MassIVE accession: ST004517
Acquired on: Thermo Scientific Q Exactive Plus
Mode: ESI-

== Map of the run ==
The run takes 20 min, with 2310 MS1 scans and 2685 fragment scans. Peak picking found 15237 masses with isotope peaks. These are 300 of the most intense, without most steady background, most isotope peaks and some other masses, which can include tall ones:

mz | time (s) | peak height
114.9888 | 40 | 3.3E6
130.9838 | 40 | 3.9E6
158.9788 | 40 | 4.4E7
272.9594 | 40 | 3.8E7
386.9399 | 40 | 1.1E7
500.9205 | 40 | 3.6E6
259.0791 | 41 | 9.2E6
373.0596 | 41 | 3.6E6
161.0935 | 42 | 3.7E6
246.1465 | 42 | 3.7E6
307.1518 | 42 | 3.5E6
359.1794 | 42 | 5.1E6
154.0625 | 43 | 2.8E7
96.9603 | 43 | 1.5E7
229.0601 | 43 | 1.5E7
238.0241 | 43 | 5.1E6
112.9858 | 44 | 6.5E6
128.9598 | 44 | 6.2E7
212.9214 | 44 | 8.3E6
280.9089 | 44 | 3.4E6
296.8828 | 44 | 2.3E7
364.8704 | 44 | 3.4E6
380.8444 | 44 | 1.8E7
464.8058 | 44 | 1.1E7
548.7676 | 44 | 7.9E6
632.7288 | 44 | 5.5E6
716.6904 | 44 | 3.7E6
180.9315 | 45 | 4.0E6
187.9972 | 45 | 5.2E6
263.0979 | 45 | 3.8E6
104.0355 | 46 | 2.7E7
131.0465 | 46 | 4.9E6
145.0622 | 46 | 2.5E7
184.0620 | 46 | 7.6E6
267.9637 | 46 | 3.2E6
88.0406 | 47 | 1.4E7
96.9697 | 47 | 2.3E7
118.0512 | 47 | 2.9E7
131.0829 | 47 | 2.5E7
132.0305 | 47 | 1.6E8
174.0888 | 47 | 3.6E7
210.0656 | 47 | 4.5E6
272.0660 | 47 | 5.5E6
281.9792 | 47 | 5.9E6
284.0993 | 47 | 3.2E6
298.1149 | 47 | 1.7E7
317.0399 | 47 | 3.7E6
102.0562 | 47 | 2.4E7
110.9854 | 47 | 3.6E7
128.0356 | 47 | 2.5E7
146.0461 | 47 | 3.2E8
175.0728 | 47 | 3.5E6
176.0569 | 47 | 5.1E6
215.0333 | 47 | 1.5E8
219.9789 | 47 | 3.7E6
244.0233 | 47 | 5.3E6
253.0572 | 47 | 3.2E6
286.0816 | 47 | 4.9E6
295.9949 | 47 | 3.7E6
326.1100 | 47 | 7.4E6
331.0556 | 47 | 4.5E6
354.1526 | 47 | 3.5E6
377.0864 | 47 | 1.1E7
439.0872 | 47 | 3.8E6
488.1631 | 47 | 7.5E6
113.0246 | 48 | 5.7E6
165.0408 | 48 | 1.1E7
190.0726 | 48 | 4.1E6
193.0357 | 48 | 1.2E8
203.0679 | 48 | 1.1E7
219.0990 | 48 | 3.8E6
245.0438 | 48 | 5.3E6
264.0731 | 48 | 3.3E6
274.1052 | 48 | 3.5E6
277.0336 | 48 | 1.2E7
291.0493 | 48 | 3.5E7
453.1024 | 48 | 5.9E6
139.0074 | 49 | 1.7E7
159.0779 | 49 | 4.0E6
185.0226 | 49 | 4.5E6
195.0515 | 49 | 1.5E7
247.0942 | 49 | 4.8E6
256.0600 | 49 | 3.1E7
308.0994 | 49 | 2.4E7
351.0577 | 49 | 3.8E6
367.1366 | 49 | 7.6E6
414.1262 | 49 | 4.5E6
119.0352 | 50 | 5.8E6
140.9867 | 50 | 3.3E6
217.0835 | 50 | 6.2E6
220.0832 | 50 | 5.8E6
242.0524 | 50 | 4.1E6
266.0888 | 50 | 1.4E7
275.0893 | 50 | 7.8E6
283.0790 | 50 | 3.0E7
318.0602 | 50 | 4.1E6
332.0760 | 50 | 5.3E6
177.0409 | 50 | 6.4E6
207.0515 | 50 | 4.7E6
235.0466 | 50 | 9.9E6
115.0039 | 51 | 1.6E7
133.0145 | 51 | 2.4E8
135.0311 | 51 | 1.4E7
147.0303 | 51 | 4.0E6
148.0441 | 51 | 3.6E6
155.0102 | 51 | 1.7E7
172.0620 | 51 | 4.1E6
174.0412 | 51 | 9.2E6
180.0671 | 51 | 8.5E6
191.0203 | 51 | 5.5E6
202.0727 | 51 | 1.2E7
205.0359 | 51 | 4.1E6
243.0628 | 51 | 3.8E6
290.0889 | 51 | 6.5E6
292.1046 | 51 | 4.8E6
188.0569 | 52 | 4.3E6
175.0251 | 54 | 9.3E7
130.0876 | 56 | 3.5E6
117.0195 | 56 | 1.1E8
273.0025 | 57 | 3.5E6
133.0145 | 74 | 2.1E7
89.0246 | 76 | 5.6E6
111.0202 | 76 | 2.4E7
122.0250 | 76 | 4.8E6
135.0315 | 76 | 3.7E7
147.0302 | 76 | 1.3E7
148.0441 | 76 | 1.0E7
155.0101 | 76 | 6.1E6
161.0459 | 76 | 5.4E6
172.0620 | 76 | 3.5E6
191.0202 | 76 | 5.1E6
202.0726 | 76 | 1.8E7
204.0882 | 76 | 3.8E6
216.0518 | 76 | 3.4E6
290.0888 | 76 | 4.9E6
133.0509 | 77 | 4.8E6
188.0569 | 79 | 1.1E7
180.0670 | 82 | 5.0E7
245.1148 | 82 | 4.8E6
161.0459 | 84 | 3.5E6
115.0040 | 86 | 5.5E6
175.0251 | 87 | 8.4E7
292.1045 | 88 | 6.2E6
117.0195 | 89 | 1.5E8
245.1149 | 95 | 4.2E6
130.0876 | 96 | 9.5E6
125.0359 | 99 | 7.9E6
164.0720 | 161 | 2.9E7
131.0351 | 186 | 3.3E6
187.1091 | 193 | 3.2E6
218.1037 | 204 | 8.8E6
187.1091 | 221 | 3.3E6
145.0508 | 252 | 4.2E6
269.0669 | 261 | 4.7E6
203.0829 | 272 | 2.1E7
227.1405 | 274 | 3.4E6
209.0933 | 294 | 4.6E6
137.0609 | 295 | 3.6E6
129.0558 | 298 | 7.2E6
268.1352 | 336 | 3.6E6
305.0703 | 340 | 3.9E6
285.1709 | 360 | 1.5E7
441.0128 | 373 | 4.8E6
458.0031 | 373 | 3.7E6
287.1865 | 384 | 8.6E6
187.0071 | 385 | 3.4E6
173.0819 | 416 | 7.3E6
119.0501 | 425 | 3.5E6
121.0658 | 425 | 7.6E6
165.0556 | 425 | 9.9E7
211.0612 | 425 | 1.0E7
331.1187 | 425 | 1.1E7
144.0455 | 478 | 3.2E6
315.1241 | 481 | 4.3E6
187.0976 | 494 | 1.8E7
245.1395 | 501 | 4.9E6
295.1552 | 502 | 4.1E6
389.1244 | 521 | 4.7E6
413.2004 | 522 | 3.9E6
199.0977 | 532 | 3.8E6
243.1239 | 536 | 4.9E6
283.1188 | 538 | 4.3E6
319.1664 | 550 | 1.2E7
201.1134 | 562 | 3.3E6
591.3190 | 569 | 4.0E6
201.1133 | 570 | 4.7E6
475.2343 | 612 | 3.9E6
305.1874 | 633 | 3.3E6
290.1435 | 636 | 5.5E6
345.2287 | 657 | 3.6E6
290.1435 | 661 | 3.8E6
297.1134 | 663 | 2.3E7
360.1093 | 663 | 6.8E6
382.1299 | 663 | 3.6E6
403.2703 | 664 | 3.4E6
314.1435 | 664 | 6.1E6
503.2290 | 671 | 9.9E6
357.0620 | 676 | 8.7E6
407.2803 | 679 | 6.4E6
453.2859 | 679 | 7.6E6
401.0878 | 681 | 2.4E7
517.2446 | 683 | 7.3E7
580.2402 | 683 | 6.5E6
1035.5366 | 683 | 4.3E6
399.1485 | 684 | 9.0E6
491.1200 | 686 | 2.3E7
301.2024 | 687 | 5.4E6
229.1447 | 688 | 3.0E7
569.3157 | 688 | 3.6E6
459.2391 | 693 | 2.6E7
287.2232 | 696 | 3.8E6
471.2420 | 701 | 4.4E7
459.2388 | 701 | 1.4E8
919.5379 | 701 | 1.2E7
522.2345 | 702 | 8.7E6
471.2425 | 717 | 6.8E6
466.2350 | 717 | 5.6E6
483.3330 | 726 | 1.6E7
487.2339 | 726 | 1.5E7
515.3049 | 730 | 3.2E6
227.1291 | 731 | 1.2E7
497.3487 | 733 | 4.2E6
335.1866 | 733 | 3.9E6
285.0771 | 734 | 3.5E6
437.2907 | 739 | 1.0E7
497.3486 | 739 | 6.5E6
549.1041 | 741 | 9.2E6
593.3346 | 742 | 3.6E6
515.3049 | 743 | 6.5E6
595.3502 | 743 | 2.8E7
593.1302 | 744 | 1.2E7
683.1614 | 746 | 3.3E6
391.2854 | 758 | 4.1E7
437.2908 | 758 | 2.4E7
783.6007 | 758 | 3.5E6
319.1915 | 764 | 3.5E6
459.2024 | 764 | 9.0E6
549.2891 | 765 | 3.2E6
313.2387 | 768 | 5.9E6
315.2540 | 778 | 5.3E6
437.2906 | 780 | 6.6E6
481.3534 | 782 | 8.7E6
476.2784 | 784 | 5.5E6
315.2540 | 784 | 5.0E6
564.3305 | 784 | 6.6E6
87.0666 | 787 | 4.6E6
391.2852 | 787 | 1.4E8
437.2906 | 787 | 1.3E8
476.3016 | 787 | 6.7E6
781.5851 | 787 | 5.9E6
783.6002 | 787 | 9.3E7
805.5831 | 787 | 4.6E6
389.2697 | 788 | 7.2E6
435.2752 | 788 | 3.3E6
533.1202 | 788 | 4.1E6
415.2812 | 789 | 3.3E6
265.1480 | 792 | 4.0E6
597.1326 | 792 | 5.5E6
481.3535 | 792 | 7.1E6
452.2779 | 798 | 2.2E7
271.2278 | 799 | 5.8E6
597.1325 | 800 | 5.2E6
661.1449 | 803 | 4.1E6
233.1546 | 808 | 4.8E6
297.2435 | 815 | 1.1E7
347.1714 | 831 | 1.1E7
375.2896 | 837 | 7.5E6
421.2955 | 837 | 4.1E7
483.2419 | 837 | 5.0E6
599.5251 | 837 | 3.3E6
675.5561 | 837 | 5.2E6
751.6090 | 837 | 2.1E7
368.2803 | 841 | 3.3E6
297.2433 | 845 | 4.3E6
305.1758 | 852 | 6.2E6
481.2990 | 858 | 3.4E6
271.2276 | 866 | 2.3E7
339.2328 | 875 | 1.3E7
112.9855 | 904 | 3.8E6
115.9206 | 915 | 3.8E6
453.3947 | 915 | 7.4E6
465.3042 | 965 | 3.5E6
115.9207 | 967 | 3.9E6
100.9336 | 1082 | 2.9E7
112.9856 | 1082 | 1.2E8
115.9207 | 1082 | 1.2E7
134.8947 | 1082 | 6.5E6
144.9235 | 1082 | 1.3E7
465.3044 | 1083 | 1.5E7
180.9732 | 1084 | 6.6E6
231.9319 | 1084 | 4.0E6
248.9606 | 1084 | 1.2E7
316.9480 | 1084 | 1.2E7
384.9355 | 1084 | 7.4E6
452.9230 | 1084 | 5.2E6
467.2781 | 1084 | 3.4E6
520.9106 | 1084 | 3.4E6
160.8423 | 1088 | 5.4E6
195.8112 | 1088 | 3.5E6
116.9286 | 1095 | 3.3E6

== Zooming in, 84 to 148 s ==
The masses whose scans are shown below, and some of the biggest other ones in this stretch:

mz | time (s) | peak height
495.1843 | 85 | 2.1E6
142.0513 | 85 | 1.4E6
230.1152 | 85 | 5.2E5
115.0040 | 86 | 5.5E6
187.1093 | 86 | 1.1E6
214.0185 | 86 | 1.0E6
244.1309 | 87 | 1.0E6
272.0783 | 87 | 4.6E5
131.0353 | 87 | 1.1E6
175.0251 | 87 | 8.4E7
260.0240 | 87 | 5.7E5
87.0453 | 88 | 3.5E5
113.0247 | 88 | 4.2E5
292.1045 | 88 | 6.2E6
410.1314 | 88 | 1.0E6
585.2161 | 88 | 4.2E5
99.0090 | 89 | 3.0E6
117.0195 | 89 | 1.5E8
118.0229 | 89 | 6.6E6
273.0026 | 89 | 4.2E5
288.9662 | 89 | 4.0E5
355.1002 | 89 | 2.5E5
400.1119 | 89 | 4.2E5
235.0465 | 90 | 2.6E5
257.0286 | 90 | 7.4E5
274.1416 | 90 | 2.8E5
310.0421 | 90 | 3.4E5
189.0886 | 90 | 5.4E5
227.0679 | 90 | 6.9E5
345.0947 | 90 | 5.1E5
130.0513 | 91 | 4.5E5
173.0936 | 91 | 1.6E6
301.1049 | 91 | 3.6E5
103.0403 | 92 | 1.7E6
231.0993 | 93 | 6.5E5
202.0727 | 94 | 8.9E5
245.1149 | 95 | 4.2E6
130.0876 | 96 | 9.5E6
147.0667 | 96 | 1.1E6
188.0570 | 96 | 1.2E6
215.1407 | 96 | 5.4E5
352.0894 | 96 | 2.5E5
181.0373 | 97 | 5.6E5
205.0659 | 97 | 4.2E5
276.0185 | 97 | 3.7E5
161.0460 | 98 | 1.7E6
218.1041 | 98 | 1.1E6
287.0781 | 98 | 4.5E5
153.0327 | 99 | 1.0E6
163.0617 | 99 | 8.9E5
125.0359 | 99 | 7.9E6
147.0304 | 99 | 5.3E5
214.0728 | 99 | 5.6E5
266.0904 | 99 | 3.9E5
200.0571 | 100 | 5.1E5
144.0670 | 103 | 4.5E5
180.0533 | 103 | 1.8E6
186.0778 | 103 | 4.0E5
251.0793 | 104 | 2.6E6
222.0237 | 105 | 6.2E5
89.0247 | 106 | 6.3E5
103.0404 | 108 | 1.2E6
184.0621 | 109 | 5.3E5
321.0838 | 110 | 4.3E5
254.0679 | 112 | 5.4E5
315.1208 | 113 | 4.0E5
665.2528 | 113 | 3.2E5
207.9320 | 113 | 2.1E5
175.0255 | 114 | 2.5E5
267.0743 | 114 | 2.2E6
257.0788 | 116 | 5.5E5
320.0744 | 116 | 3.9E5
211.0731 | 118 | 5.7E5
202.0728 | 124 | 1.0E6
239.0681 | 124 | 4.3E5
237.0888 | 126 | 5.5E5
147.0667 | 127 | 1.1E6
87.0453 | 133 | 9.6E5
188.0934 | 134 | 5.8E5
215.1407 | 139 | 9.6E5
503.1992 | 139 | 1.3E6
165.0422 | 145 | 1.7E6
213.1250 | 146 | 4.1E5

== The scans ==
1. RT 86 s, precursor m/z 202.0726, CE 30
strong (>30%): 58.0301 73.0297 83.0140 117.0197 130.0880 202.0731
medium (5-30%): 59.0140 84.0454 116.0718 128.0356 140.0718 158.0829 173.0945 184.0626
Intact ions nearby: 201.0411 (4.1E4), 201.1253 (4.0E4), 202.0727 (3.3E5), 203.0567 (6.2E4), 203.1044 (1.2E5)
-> Ion formula C8H12NO5-; adduct and structure open.
Peak assignments:
  58.0301 C2H4NO-
  59.0140 C2H3O2-
  73.0297 C3H5O2-
  83.0140 C4H3O2-
  84.0454 C4H6NO-
  116.0718 C5H10NO2- (C3H2O3 lost)
  117.0197 C4H5O4- (C4H7NO lost)
  128.0356 C5H6NO3- (C3H6O2 lost)
  130.0880 C6H12NO2- (C2O3 lost)
  140.0718 C7H10NO2- (CH2O3 lost)
  158.0829 C7H12NO3- (CO2 lost)
  202.0731 precursor

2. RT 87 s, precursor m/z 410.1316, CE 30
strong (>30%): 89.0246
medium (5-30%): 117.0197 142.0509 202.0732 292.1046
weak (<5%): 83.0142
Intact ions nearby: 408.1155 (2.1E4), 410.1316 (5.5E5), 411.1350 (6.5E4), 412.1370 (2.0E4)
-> Ion formula probably C15H24NO12-.
Peak assignments:
  83.0142 C4H3O2-
  89.0246 C3H5O3-
  117.0197 C4H5O4-
  142.0509 C6H8NO3-
  292.1046 C11H18NO8-

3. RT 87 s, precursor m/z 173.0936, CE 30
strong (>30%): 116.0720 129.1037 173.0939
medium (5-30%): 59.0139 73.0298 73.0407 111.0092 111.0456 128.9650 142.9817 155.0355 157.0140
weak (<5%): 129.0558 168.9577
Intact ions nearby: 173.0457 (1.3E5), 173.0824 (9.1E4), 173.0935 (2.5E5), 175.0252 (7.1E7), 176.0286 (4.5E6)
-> Tentatively Gly-Val, CC(C)C(NC(=O)CN)C(=O)O or a related isomer (C7H14N2O3, [M-H]-). Class: Carboxylic acids and derivatives. The spectrum may be mixed.
Peak assignments:
  59.0139 C2H3O2-
  73.0298 C3H5O2-
  73.0407 C2H5N2O-
  111.0456 C6H7O2- (CH6N2O lost)
  116.0720 C5H10NO2- (C2H3NO lost)
  129.0558 C6H9O3- (CH4N2 lost)
  129.1037 C6H13N2O- (CO2 lost)
  173.0939 precursor

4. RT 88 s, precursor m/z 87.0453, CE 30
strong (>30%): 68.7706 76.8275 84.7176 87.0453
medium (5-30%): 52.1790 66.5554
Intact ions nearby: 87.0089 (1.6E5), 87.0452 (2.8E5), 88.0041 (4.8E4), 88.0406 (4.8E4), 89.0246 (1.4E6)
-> Ion formula probably C4H7O2-. Possibly formed in the source. Much of the strong signal is not assigned to this ion.

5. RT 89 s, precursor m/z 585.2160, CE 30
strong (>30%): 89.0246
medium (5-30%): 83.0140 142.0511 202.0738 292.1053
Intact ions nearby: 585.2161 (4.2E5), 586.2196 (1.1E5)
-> Ion formula probably C22H37N2O16-.
Peak assignments:
  83.0140 C4H3O2-
  89.0246 C3H5O3-
  142.0511 C6H8NO3-
  292.1053 C14H16N2O5-•

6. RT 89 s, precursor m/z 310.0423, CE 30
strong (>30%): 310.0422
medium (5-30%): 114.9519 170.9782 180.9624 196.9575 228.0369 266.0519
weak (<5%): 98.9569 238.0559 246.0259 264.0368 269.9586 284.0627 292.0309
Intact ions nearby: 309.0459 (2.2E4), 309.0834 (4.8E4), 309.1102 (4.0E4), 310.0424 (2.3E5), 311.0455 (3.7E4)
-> Likely inorganic or metal-containing ion.

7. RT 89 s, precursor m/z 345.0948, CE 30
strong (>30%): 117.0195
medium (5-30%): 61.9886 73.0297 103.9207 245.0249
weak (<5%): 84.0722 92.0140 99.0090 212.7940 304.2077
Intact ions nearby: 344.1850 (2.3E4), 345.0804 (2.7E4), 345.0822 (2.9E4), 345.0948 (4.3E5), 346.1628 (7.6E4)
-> Ion formula probably C13H17N2O9-. This ion alone may not settle the call.
Peak assignments:
  73.0297 C3H5O2-
  99.0090 C4H3O3-
  117.0195 C4H5O4-

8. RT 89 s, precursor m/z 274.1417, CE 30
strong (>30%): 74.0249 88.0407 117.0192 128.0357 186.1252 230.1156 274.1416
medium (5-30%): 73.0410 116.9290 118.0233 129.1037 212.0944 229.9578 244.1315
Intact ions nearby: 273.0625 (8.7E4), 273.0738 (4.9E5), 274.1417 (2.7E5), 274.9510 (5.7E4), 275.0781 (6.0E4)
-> Ion C11H20N3O5-, likely [M-H]- of C11H21N3O5; structure open. Class: Carboxylic acids and derivatives.
Peak assignments:
  73.0410 C2H5N2O-
  74.0249 C2H4NO2-
  88.0407 C3H6NO2-
  117.0192 C4H5O4-
  128.0357 C5H6NO3-
  129.1037 C6H13N2O-
  186.1252 C8H16N3O2- (C3H4O3 lost)
  274.1416 precursor
Possible structures for C11H21N3O5 [M-H]- (probability):
  Gly-Val-Thr, CC(C)C(NC(=O)CN)C(=O)NC(C(=O)O)C(C)O (0.50)
  other (0.50)

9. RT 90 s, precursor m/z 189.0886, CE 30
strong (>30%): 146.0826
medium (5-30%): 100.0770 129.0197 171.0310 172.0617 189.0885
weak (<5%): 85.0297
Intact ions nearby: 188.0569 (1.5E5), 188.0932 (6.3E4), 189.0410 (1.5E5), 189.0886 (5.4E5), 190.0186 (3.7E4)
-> Ion C7H13N2O4-, likely [M-H]- of C7H14N2O4; structure open. Class: Carboxylic acids and derivatives.
Peak assignments:
  85.0297 C4H5O2-
  100.0770 C5H10NO- (C2H3NO3 lost)
  129.0197 C5H5O4- (C2H8N2 lost)
  146.0826 C6H12NO3- (HNCO lost)
  172.0617 C7H10NO4- (NH3 lost)
  189.0885 precursor

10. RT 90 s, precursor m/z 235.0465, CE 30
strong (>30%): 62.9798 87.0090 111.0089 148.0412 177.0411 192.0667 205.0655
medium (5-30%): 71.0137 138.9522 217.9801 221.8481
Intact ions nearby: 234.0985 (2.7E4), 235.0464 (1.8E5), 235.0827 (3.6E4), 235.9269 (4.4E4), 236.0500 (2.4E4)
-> Ion formula probably C8H11O8-.
Peak assignments:
  71.0137 C3H3O2-
  87.0090 C3H3O3-
  111.0089 C5H3O3-
  177.0411 C6H9O6- (C2H2O2 lost)

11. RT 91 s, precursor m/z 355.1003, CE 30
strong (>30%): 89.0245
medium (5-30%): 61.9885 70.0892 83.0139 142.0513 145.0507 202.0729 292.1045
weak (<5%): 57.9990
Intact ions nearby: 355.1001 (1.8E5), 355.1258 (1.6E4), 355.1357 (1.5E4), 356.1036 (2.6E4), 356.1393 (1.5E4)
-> Tentative formulas, best first: C11H19N2O11- 0.59. Assuming C11H19N2O11-: assigned product ions: 202.0729 C8H12NO5-, 145.0507 C6H9O4-, 142.0513 C6H8NO3-, 89.0245 C3H5O3-, 83.0139 C4H3O2-.

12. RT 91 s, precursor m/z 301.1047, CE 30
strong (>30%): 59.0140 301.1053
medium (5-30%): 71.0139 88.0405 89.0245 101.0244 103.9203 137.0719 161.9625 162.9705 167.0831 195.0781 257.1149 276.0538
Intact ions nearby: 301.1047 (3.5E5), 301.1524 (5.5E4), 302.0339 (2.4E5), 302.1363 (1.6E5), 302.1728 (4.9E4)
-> Ion formula probably C12H17N2O7-.
Peak assignments:
  59.0140 C2H3O2-
  71.0139 C3H3O2-
  88.0405 C3H6NO2-
  89.0245 C3H5O3-
  101.0244 C4H5O3-
  137.0719 C7H9N2O-
  167.0831 C8H11N2O2-
  195.0781 C9H11N2O3-
  257.1149 C11H17N2O5- (CO2 lost)
  301.1053 precursor
Possible structures for C12H18N2O7 [M-H]- (probability):
  Bicyclomycin, C=C1CCOC2(C(O)C(C)(O)CO)N=C(O)C1(O)N=C2O (0.46)
  Mycosporine-2-glycine, COC1=C(NCC(=O)O)CC(O)(CO)CC1=NCC(=O)O (0.12)
  Methylobamine, CC1=C(C(=N)C(=O)O)OC2OC(CO)C(O)C(O)C2N1C (0.10)
  other (0.32)

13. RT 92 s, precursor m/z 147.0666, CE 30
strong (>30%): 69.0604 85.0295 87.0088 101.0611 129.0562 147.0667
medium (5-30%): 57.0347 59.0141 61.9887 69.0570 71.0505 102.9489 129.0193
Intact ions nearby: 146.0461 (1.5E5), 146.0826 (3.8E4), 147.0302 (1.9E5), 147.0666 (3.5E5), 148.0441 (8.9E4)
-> Ion formula C6H11O4-; adduct and structure open.
Peak assignments:
  57.0347 C3H5O- (C3H6O3 lost)
  59.0141 C2H3O2- (C4H8O2 lost)
  71.0505 C4H7O- (C2H4O3 lost)
  85.0295 C4H5O2- (C2H6O2 lost)
  87.0088 C3H3O3- (C3H8O lost)
  101.0611 C5H9O2- (CH2O2 lost)
  129.0562 C6H9O3- (H2O lost)
  147.0667 precursor

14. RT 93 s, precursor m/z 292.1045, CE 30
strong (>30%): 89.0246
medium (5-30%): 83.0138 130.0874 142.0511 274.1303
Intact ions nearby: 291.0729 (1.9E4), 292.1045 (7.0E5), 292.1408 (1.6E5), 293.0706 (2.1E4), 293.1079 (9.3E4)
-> Ion C11H18NO8-, likely [M-H]- of C11H19NO8; structure open. Class: Organooxygen compounds.
Peak assignments:
  83.0138 C4H3O2-
  89.0246 C3H5O3-
  130.0874 C6H12NO2-
  142.0511 C6H8NO3-
Possible structures for C11H19NO8 [M-H]- (probability):
  N-Acetylmuramic acid, CC(=O)NC(C=O)C(OC(C)C(=O)O)C(O)C(O)CO (0.75)
  CC(=O)OC1OC(CO)C(O)C(OC(C)C(=O)O)C1N (0.03)
  other (0.22)

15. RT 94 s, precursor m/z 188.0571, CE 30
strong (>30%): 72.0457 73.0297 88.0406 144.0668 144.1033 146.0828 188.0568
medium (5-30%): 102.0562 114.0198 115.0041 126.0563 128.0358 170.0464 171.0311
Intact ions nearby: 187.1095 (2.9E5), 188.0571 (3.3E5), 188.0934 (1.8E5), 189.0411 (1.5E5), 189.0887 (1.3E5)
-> Ion formula C7H10NO5-; adduct and structure open. Class: Carboxylic acids and derivatives.
Peak assignments:
  72.0457 C3H6NO-
  73.0297 C3H5O2-
  88.0406 C3H6NO2-
  102.0562 C4H8NO2- (C3H2O3 lost)
  114.0198 C4H4NO3- (C3H6O2 lost)
  115.0041 C4H3O4- (C3H7NO lost)
  126.0563 C6H8NO2- (CH2O3 lost)
  128.0358 C5H6NO3- (C2H4O2 lost)
  144.0668 C6H10NO3- (CO2 lost)
  170.0464 C7H8NO4- (H2O lost)
  188.0568 precursor

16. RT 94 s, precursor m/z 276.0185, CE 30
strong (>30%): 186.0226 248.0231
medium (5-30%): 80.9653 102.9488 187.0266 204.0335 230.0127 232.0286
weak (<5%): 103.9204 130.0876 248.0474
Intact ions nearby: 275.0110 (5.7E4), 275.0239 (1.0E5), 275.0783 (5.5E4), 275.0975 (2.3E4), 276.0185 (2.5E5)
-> Ion formula probably C9H10NO7S-.
Peak assignments:
  80.9653 HO3S-
  186.0226 C7H8NO3S- (C2H2O4 lost)
  204.0335 C7H10NO4S- (C2O3 lost)
  230.0127 C8H8NO5S- (CH2O2 lost)
  232.0286 C8H10NO5S- (CO2 lost)
  248.0231 C8H10NO6S- (CO lost)

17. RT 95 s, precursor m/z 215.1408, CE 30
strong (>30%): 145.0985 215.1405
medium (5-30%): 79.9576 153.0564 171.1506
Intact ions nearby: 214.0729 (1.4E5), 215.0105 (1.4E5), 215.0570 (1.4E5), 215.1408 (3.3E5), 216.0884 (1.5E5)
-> Tentatively Lys-C4:0, CCCC(=O)NC(CCCCN)C(=O)O or a related isomer (C10H20N2O3, [M-H]-). Class: Carboxylic acids and derivatives. The spectrum may be mixed.
Peak assignments:
  145.0985 C6H13N2O2- (C4H6O lost)
  171.1506 C9H19N2O- (CO2 lost)
  215.1405 precursor
Possible structures for C10H20N2O3 [M-H]- (probability):
  Lys-C4:0, CCCC(=O)NC(CCCCN)C(=O)O (0.43)
  C4:0 N-Acyl Lysine, CCCC(=O)NCCCCC(N)C(=O)O (0.11)
  other (0.46)

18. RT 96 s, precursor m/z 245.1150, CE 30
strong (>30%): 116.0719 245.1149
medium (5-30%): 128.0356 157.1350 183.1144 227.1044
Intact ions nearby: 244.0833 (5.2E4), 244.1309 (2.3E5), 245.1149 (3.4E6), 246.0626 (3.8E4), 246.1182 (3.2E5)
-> C10H18N2O5, [M-H]-: Val-Glu or an isomer (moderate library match). CC(C)C(N)C(=O)NC(CCC(=O)O)C(=O)O. Class: Organic acids and derivatives / Carboxylic acids and derivatives.
Peak assignments:
  116.0719 C5H10NO2-
  128.0356 C5H6NO3-
  157.1350 C8H17N2O- (C2O4 lost)
  183.1144 C9H15N2O2- (CH2O3 lost)
  227.1044 C10H15N2O4- (H2O lost)
  245.1149 precursor

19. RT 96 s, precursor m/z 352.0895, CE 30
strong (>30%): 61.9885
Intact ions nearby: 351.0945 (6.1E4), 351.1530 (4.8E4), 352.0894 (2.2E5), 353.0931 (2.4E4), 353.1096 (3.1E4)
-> Tentative formulas, best first: C12H18NO11- 0.85.

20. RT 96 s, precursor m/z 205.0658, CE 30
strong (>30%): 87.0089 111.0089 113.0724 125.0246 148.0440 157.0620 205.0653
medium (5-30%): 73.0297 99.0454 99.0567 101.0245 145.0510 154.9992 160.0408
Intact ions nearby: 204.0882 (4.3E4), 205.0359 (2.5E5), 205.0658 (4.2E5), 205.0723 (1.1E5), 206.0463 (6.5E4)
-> Tentatively Glycylmethionine, CSCCC(NC(=O)CN)C(=O)O or a related isomer (C7H14N2O3S, [M-H]-). Class: Carboxylic acids and derivatives.
Peak assignments:
  73.0297 C3H5O2-
  87.0089 C3H3O3-
  99.0454 C5H7O2-
  99.0567 C4H7N2O-
  101.0245 C4H5O3-
  111.0089 C5H3O3-
  113.0724 C5H9N2O- (C2H4O2S lost)
  125.0246 C6H5O3-
  148.0440 C5H10NO2S- (C2H3NO lost)
  157.0620 C6H9N2O3- (CH4S lost)
  205.0653 precursor

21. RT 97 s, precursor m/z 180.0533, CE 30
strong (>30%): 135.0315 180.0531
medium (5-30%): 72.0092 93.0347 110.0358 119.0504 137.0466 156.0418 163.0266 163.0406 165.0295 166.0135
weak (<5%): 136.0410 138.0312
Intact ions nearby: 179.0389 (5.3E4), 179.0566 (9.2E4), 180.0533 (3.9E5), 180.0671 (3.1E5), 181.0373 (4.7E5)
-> Ion C6H6N5O2-, likely [M-H]- of C6H7N5O2; structure open. Class: Imidazopyrimidines.
Peak assignments:
  72.0092 C2H2NO2-
  110.0358 C4H4N3O- (C2H2N2O lost)
  135.0315 C5H3N4O- (CH3NO lost)
  137.0466 C5H5N4O- (HNCO lost)
  138.0312 C5H4N3O2- (CH2N2 lost)
  180.0531 precursor
Possible structures for C6H7N5O2 [M-H]- (probability):
  2-imino-7-methyl-3H-purine-6,8-diol, Cn1c(=O)[nH]c2[nH]c(N)nc(=O)c21 (0.22)
  2-amino-9-methyl-1,7-dihydropurine-6,8-dione, Cn1c(=O)[nH]c2c(=O)[nH]c(N)nc21 (0.19)
  2-amino-3-methyl-7,9-dihydropurine-6,8-dione, Cn1c(N)nc(=O)c2[nH]c(=O)[nH]c21 (0.08)
  Cn1c(=O)[nH]c2c(N)[nH]c(=O)nc21 (0.08)
  2-amino-4a,5,7,8-tetrahydropteridine-4,6-dione, NC1=NC(=O)C2NC(=O)CNC2=N1 (0.04)
  other (0.39)

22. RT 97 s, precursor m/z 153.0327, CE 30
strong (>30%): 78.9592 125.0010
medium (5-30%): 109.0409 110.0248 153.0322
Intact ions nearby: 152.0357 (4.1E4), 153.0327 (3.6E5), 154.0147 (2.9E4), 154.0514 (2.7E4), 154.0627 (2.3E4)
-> Ion C4H10O4P-, likely [M-H]- of C4H11O4P; structure open.
Peak assignments:
  78.9592 O3P- (C4H10O lost)
  125.0010 C2H6O4P- (C2H4 lost)
  153.0322 precursor
Possible structures for C4H11O4P [M-H]- (probability):
  Diethyl hydrogen phosphate, CCOP(=O)(O)OCC (0.19)
  other (0.81)

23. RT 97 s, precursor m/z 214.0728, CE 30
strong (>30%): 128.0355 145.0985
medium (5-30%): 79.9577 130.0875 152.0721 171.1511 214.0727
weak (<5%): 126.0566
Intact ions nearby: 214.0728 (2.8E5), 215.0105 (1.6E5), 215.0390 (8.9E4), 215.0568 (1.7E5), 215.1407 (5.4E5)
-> Ion C9H12NO5-, likely [M-H]- of C9H13NO5; structure open. Class: Carboxylic acids and derivatives.
Peak assignments:
  126.0566 C6H8NO2- (C3H4O3 lost)
  128.0355 C5H6NO3- (C4H6O2 lost)
  130.0875 C6H12NO2- (C3O3 lost)
  152.0721 C8H10NO2- (CH2O3 lost)
  214.0727 precursor

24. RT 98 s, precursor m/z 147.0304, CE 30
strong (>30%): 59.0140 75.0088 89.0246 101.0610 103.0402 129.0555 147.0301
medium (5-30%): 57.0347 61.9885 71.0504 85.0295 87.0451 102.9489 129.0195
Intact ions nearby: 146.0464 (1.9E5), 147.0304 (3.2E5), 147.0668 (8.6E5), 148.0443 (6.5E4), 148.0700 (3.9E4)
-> Ion formula C5H7O5-; adduct and structure open. The spectrum may be mixed.
Peak assignments:
  57.0347 C3H5O- (C2H2O4 lost)
  59.0140 C2H3O2- (C3H4O3 lost)
  75.0088 C2H3O3- (C3H4O2 lost)
  85.0295 C4H5O2- (CH2O3 lost)
  89.0246 C3H5O3- (C2H2O2 lost)
  103.0402 C4H7O3- (CO2 lost)
  129.0195 C5H5O4- (H2O lost)
  147.0301 precursor

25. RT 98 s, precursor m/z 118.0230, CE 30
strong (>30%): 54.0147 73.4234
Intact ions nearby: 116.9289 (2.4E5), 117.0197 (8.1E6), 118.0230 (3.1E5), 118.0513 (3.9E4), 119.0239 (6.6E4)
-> Ion formula probably C4H5O4-. The selected precursor is its M+1 isotope peak.

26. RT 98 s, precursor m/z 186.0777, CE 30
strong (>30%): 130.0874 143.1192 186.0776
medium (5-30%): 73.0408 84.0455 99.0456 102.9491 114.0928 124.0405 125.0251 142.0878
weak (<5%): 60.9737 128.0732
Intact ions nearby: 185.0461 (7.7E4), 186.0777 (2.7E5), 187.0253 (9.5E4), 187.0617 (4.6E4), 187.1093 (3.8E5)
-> Ion C8H12NO4-, likely [M-H]- of C8H13NO4; structure open. Class: Carboxylic acids and derivatives.
Peak assignments:
  84.0455 C4H6NO-
  99.0456 C5H7O2- (C3H5NO2 lost)
  114.0928 C6H12NO- (C2O3 lost)
  124.0405 C6H6NO2- (C2H6O2 lost)
  125.0251 C6H5O3- (C2H7NO lost)
  130.0874 C6H12NO2- (C2O2 lost)
  142.0878 C7H12NO2- (CO2 lost)
  186.0776 precursor
Possible structures for C8H13NO4 [M-H]- (probability):
  CC(C)CC(NC(=O)C=O)C(=O)O (in silico) (0.07)
  CCC(C)C(NC(=O)C=O)C(=O)O (in silico) (0.07)
  other (0.86)

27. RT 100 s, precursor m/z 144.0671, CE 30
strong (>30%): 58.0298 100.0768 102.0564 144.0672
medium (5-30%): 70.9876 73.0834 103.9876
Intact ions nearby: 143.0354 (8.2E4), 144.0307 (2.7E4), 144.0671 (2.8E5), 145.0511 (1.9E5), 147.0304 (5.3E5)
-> Tentatively 4-acetamidobutanoate, CC(=O)NCCCC(=O)O (C6H11NO3, [M-H]-). Class: Carboxylic acids and derivatives.
Peak assignments:
  58.0298 C2H4NO- (C4H6O2 lost)
  100.0768 C5H10NO- (CO2 lost)
  102.0564 C4H8NO2- (C2H2O lost)
  144.0672 precursor
Possible structures for C6H11NO3 [M-H]- (probability):
  4-acetamidobutanoate, CC(=O)NCCCC(=O)O (0.50)
  2-acetamidobutanoic acid, CCC(NC(C)=O)C(=O)O (0.05)
  other (0.45)

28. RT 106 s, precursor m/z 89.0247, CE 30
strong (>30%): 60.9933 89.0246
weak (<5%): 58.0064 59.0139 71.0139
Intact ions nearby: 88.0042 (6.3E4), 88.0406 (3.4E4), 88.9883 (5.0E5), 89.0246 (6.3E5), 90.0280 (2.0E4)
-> Ion C3H5O3-, likely [M-H]- of C3H6O3; structure open.
Peak assignments:
  59.0139 C2H3O2- (CH2O lost)
  60.9933 CHO3- (C2H4 lost)
  71.0139 C3H3O2- (H2O lost)
  89.0246 precursor
Possible structures for C3H6O3 [M-H]- (probability):
  Lactic acid, CC(O)C(=O)O (0.18)
  Dihydroxyacetone, O=C(CO)CO (0.14)
  oxetane-2,2-diol, OC1(O)CCO1 (0.09)
  3-hydroxypropionic acid, O=C(O)CCO (0.07)
  prop-2-ene-1,1,1-triol, C=CC(O)(O)O (0.06)
  other (0.46)

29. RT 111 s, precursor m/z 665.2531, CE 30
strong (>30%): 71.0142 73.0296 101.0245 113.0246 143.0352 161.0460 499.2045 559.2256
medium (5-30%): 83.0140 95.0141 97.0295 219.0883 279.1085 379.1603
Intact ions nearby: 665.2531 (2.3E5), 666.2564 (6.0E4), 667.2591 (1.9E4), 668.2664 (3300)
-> Ion formula probably C25H45O20-.
Peak assignments:
  71.0142 C3H3O2-
  73.0296 C3H5O2-
  83.0140 C4H3O2-
  95.0141 C5H3O2-
  97.0295 C5H5O2-
  101.0245 C4H5O3-
  113.0246 C5H5O3-
  143.0352 C6H7O4-
  161.0460 C6H9O5-
  219.0883 C9H15O6-
  279.1085 C11H19O8-
  379.1603 C16H27O10-
  499.2045 C20H35O14-
  559.2256 C22H39O16-

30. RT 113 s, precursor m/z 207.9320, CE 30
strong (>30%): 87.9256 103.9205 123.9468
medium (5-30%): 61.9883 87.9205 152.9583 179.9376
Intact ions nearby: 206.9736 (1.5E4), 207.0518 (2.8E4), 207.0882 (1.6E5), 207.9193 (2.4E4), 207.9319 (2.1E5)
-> Likely inorganic or metal-containing ion.

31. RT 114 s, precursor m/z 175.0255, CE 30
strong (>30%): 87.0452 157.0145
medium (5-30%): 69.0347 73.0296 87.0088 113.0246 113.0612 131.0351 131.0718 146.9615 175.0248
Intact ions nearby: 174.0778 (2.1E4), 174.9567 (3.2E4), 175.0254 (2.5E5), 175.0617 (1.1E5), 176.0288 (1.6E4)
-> Tentative: Tricarballylic acid (C6H8O6, [M-H]-), O=C(O)CC(CC(=O)O)C(=O)O, or a close isomer. (Organic acids and derivatives / Carboxylic acids and derivatives).
Peak assignments:
  69.0347 C4H5O-
  87.0452 C4H7O2- (C2O4 lost)
  113.0246 C5H5O3- (CH2O3 lost)
  131.0351 C5H7O4- (CO2 lost)
  157.0145 C6H5O5- (H2O lost)
  175.0248 precursor

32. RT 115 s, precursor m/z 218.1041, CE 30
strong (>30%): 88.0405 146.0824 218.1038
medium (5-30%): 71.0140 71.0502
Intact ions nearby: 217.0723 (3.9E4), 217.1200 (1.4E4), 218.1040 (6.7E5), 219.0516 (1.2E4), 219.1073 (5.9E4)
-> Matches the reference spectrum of pantothenic acid. Formula C9H17NO5, ion [M-H]-, structure CC(C)(CO)C(O)C(=O)NCCC(=O)O. Belongs to Organic oxygen compounds > Organooxygen compounds.
Peak assignments:
  71.0140 C3H3O2-
  71.0502 C4H7O- (*C(C)(C)CO)
  88.0405 C3H6NO2-
  146.0824 C6H12NO3- (*NC(=O)C(O)C(C)(C)CO)
  218.1038 precursor

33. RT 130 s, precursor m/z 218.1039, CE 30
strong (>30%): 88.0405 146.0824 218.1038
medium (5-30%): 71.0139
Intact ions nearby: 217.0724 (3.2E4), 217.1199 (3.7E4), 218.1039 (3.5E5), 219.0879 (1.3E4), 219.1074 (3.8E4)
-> pantothenic acid, C9H17NO5, [M-H]-, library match (level 2). SMILES CC(C)(CO)C(O)C(=O)NCCC(=O)O. (Organooxygen compounds).
Peak assignments:
  71.0139 C3H3O2-
  88.0405 C3H6NO2-
  146.0824 C6H12NO3- (*NC(=O)C(O)C(C)(C)CO)
  218.1038 precursor

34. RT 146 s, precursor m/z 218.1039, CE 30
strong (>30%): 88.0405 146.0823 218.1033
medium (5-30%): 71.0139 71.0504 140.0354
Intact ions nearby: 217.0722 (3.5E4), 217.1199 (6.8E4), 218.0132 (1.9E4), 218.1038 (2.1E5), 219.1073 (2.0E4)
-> Best structure, with high confidence: pantothenic acid, CC(C)(CO)C(O)C(=O)NCCC(=O)O (C9H17NO5, [M-H]-). Class: Organooxygen compounds.
Peak assignments:
  71.0139 C3H3O2-
  71.0504 C4H7O- (*C(C)(C)CO)
  88.0405 C3H6NO2-
  140.0354 C6H6NO3-
  146.0823 C6H12NO3- (*NC(=O)C(O)C(C)(C)CO)
  218.1033 precursor
Possible structures for C9H17NO5 [M-H]- (probability):
  pantothenic acid, CC(C)(CO)C(O)C(=O)NCCC(=O)O (0.97)
  other (0.03)

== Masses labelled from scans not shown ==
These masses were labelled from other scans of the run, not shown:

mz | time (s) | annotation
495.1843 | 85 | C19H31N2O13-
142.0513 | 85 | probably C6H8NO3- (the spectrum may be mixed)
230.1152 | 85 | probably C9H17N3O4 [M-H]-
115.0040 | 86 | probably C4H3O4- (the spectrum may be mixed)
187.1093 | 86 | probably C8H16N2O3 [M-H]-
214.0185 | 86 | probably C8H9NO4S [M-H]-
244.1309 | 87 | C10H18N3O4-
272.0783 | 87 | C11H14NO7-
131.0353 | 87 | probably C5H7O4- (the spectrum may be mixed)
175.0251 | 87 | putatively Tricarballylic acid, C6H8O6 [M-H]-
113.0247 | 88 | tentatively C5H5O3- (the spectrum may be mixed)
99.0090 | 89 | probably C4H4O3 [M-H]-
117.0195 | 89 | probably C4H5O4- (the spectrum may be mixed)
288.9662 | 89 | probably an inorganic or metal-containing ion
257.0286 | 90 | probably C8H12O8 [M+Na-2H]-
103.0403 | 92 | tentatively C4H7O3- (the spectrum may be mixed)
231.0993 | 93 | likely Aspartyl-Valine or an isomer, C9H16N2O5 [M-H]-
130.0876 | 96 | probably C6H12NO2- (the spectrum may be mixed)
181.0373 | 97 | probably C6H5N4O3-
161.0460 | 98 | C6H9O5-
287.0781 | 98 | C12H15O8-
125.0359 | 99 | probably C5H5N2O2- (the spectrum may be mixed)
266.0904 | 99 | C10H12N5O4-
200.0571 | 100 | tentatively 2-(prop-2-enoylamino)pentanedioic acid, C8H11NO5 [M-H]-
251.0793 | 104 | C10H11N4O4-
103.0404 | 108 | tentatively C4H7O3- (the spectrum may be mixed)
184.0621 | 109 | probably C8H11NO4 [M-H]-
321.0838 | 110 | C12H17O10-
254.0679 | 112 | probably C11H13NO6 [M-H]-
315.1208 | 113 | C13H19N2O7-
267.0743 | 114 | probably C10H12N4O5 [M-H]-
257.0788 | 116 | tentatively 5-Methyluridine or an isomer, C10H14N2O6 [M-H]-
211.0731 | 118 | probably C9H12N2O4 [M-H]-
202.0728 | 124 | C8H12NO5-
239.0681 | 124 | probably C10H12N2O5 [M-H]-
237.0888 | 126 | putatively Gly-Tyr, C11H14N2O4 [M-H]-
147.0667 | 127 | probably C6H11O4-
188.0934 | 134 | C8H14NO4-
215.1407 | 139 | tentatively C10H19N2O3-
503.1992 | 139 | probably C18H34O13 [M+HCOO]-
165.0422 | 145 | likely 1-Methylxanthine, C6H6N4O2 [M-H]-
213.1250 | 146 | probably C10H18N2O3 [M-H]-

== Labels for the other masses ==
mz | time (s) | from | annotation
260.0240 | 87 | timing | probably [M+HCOO]- of the molecule that gives 214.0185 (C8H9NO4S)
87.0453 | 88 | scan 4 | tentatively C4H7O2- (the spectrum may be mixed)
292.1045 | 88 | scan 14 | probably C11H19NO8 [M-H]-
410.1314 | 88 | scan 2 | tentatively C15H24NO12-
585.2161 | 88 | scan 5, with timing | probably [2M-H]- of the molecule that gives 292.1045 (C11H19NO8)
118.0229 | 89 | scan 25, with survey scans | probably an isotope peak of 117.0195
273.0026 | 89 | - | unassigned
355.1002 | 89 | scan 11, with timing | probably [M+NO3]- of the molecule that gives 292.1045 (C11H19NO8)
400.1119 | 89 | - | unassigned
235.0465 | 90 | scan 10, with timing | probably [M-H]- of the molecule that gives 257.0286 (C8H12O8)
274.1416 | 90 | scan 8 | probably C11H21N3O5 [M-H]-
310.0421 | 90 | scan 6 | probably an inorganic or metal-containing ion
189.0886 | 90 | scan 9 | probably C7H14N2O4 [M-H]-
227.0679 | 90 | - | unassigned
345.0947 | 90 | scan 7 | tentatively C13H17N2O9-
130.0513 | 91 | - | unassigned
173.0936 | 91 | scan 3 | tentatively Gly-Val or an isomer, C7H14N2O3 [M-H]- (the spectrum may be mixed)
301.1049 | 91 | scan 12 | tentatively C12H17N2O7-
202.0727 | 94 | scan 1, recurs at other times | C8H12NO5- (perhaps background, or a peak's tail)
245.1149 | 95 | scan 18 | tentatively Val-Glu or an isomer, C10H18N2O5 [M-H]-
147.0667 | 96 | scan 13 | C6H11O4-
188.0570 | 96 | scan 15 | C7H10NO5-
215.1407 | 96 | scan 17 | tentatively Lys-C4:0 or an isomer, C10H20N2O3 [M-H]- (the spectrum may be mixed)
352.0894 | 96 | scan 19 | unassigned
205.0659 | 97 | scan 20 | tentatively Glycylmethionine or an isomer, C7H14N2O3S [M-H]-
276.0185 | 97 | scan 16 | tentatively C9H10NO7S-
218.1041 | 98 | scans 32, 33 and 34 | putatively pantothenic acid, C9H17NO5 [M-H]-
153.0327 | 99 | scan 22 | probably C4H11O4P [M-H]-
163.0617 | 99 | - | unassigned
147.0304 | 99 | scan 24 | C5H7O5- (the spectrum may be mixed)
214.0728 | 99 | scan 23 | probably C9H13NO5 [M-H]-
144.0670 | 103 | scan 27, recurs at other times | tentatively 4-acetamidobutanoate, C6H11NO3 [M-H]- (perhaps background, or a peak's tail)
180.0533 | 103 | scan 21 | probably C6H7N5O2 [M-H]-
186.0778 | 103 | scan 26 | probably C8H13NO4 [M-H]-
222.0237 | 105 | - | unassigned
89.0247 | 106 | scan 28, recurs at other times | probably C3H6O3 [M-H]- (perhaps background, or a peak's tail)
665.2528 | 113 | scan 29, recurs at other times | tentatively C25H45O20- (perhaps background, or a peak's tail)
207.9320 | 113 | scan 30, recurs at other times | probably an inorganic or metal-containing ion (perhaps background, or a peak's tail)
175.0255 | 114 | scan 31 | tentatively Tricarballylic acid or an isomer, C6H8O6 [M-H]-
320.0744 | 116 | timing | probably [M+NO3]- of the molecule that gives 257.0788 (tentatively 5-Methyluridine or an isomer)
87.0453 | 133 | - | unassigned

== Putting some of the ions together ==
- At 86 s, 2 masses probably come from one molecule, C8H9NO4S: 214.0185 [M-H]- and 260.0240 [M+HCOO]-.
- At 88 s, 3 masses probably come from one molecule, C11H19NO8: 292.1045 [M-H]-, 355.1002 [M+NO3]- and 585.2161 [2M-H]-.
- At 90 s, 2 masses probably come from one molecule, C8H12O8: 257.0286 [M+Na-2H]- and 235.0465 [M-H]-.
- At 116 s, 2 masses probably come from one molecule, tentatively 5-Methyluridine or an isomer (C10H14N2O6): 257.0788 [M-H]- and 320.0744 [M+NO3]-.